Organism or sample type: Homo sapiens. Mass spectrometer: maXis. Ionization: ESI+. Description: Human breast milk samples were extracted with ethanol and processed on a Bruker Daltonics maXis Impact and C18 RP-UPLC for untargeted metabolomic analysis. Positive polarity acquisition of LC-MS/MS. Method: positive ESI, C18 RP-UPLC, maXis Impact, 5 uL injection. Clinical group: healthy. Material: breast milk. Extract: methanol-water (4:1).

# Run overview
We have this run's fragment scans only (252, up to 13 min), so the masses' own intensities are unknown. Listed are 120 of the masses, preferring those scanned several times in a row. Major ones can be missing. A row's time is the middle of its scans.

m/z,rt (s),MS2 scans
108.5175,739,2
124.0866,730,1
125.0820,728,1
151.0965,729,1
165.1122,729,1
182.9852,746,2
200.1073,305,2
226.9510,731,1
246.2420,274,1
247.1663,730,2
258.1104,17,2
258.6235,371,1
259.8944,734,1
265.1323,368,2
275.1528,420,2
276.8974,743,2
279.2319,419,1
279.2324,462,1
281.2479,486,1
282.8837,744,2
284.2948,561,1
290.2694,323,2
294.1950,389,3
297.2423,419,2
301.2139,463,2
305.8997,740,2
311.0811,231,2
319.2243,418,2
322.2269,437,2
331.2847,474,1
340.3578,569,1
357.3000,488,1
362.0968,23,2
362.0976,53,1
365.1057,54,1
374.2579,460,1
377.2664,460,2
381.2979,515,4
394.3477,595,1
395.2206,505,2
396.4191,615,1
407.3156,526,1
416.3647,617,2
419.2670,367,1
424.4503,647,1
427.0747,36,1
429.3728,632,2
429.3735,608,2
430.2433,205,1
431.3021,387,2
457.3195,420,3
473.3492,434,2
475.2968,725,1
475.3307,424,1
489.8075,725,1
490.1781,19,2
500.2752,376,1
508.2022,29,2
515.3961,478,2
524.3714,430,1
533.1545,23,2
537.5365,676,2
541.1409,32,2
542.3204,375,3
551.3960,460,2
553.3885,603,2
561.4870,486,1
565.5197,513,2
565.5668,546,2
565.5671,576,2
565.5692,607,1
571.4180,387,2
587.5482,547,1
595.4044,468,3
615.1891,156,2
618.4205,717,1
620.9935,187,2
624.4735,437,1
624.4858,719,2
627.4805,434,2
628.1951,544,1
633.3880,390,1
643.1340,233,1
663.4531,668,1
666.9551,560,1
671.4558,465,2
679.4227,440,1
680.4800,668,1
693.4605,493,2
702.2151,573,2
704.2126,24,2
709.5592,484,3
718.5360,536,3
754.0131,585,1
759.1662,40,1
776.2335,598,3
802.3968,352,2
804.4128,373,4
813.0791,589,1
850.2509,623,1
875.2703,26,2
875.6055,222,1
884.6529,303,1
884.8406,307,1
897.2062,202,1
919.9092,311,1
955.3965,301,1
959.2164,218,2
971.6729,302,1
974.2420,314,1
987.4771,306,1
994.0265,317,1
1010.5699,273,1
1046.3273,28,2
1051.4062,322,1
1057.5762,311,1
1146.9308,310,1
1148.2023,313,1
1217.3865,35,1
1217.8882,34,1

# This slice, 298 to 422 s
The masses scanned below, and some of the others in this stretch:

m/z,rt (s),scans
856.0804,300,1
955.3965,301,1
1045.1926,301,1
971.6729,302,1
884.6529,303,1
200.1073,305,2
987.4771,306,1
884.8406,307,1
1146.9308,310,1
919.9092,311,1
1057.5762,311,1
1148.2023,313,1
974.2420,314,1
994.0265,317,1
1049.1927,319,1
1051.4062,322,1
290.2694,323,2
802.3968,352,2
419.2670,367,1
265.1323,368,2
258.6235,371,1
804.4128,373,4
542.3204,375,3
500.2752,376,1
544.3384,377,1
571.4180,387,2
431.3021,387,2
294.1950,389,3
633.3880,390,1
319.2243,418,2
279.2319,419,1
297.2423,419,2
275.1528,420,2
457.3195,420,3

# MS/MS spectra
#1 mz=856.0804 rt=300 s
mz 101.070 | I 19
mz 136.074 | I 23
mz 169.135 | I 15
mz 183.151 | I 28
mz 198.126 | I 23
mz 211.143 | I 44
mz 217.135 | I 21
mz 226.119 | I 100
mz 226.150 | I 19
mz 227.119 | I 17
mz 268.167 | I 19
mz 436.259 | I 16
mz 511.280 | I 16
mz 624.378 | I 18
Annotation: Low-mass fragments fit 101.070 C4H9N2O+.

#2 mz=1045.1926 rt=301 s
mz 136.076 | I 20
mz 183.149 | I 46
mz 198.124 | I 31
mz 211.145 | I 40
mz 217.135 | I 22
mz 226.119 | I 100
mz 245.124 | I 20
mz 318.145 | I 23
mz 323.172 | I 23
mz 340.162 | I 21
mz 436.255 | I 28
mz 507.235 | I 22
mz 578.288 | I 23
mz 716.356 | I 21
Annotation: Low-mass fragments fit 136.076 C8H10NO+. Possible markers: 136.076 (tyrosine immonium).

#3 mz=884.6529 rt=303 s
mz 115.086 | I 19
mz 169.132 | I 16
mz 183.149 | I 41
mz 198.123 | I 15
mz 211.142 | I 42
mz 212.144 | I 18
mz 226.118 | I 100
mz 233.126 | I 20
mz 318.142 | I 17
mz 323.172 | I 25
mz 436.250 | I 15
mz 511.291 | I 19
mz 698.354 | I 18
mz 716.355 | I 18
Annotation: Low-mass fragments fit 115.086 C5H11N2O+.

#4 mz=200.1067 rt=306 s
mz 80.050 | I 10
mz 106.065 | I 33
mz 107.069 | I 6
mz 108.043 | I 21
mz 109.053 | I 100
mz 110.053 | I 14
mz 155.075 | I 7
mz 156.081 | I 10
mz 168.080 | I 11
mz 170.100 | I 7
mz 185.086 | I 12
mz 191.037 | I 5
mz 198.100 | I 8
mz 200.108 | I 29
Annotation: C13H14NO+; most likely C13H13NO as [M+H]+. No structure assigned. (p = 0.93). Class: Benzene and substituted derivatives. This scan alone may not settle the call.
Ranked candidates for C13H13NO [M+H]+:
- 4-(2-methylanilino)phenol, Cc1ccccc1Nc1ccc(O)cc1 (0.19)
- something else (0.81)
Peaks:
- 80.050: C5H6N+
- 106.065: C7H8N+ (loss of C6H6O)
- 109.053: C6H7NO+•
- 156.081: C11H10N+ (loss of C2H4O)
- 168.080: C12H10N+ (loss of CH4O)
- 200.108: precursor

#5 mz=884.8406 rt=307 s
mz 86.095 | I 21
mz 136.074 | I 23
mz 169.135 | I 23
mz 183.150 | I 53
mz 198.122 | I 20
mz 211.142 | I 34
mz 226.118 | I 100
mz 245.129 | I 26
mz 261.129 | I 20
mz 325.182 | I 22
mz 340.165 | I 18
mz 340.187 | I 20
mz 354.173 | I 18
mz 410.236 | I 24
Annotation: No confident match or formula.

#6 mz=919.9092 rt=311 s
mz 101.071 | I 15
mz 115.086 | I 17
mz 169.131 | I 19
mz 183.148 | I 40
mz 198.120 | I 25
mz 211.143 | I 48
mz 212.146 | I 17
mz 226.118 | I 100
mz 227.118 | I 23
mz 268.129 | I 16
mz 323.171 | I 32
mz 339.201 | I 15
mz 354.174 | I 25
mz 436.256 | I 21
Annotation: Low-mass fragments fit 115.086 C5H11N2O+, 101.071 C4H9N2O+.

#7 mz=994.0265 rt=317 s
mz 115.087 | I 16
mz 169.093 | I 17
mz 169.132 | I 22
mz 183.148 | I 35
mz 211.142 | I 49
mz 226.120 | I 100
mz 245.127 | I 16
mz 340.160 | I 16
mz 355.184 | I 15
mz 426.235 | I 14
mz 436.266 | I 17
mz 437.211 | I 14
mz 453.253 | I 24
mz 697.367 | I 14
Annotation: Low-mass fragments fit 115.087 C5H11N2O+.

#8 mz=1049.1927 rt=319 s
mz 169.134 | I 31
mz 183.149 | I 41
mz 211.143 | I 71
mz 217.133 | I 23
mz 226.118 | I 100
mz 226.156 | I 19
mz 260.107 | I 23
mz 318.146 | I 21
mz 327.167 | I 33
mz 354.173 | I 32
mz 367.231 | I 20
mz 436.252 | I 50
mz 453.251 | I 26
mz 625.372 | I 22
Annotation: Low-mass fragments fit 169.134 C9H17N2O+.

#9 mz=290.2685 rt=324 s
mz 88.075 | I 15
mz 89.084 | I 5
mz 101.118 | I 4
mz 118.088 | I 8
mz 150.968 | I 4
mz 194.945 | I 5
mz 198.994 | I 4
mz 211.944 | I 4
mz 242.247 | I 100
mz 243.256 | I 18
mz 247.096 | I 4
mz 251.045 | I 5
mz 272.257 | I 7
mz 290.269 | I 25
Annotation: Ion formula C16H36NO3+; adduct and structure open. This scan alone may not settle the call. (p = 0.92).
Ranked candidates:
- 16-hydroxypalmitic acid, O=C(O)CCCCCCCCCCCCCCCO as [M+NH4]+ (0.06)
- N,N-bis(2-hydroxyethyl)dodecan-1-amine oxide, CCCCCCCCCCCC[N+]([O-])(CCO)CCO as [M+H]+ (0.04)
- hydroxyhexadecanoate, CCCCCCCCCCCCCCC(O)C(=O)O as [M+NH4]+ (0.03)
- something else (0.87)
Peaks:
- 88.075: C4H10NO+
- 242.247: C15H32NO+ (loss of CH4O2)
- 272.257: C16H34NO2+ (loss of H2O)
- 290.269: precursor

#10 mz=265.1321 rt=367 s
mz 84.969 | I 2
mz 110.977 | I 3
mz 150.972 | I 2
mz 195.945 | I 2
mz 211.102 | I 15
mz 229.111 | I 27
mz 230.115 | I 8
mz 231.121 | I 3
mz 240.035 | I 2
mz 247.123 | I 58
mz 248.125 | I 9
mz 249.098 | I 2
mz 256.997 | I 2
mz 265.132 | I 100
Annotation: Ion formula probably C17H17N2O+. This scan alone may not settle the call.

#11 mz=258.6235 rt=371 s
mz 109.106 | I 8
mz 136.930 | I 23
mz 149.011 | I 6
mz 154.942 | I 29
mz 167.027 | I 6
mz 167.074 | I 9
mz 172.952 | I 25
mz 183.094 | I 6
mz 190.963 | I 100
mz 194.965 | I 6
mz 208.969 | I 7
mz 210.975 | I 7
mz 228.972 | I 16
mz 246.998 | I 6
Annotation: Reads as inorganic or metal-containing ion. (p = 0.80)

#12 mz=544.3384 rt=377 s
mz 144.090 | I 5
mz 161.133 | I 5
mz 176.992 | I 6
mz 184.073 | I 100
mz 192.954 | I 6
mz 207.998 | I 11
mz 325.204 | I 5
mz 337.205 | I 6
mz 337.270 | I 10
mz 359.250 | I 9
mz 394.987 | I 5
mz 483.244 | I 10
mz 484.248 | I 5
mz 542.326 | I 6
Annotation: Ion formula probably C28H51NO7P+. (p = 0.67). Class: Glycerophospholipids.
Peaks:
- 161.133: C12H17+
- 184.073: C5H15NO4P+

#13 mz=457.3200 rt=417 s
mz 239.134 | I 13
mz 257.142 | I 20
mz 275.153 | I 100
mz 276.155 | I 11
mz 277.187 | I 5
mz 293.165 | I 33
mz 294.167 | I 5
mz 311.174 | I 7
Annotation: Formula candidates: C23H45N4O3S+ 0.09.

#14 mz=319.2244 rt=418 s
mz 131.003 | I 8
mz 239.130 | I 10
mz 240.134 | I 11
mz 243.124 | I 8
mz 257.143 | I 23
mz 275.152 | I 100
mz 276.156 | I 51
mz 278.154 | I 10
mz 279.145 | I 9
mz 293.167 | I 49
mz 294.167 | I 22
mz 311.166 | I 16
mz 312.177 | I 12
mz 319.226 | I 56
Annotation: Ion formula C18H32NaO3+; adduct and structure open. Another ion of the same compound would help confirm this. Some main peaks are unassigned, so the spectrum may be mixed.

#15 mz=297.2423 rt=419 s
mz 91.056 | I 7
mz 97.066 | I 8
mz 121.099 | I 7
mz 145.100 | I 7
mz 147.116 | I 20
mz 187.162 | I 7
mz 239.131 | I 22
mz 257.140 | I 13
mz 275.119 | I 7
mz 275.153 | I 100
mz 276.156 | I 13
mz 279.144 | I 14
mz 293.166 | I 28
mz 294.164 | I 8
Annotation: Ion formula C18H33O3+; adduct and structure open. This scan alone may not settle the call. Some main peaks are unassigned, so the spectrum may be mixed.

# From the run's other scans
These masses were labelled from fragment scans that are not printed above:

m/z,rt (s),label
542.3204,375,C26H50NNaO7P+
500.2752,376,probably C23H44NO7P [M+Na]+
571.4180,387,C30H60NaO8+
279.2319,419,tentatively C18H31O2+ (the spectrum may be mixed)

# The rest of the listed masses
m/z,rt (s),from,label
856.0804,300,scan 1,unknown
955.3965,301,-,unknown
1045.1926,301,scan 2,unknown
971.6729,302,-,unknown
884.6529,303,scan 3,unknown
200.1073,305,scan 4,probably C13H13NO [M+H]+
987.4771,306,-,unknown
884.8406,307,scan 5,unknown
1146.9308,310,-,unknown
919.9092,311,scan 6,unknown
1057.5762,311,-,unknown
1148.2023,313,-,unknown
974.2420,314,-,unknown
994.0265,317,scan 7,unknown
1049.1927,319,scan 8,unknown
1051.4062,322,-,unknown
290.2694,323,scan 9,probably C16H36NO3+
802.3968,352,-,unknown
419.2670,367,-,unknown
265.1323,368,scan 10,tentatively C17H17N2O+
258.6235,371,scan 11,probably an inorganic or metal-containing ion
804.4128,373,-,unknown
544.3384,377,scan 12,tentatively C28H51NO7P+
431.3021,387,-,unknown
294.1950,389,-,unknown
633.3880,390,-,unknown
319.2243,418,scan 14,probably C18H32NaO3+ (the spectrum may be mixed)
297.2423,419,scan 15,probably C18H33O3+ (the spectrum may be mixed)
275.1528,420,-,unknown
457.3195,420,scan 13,unknown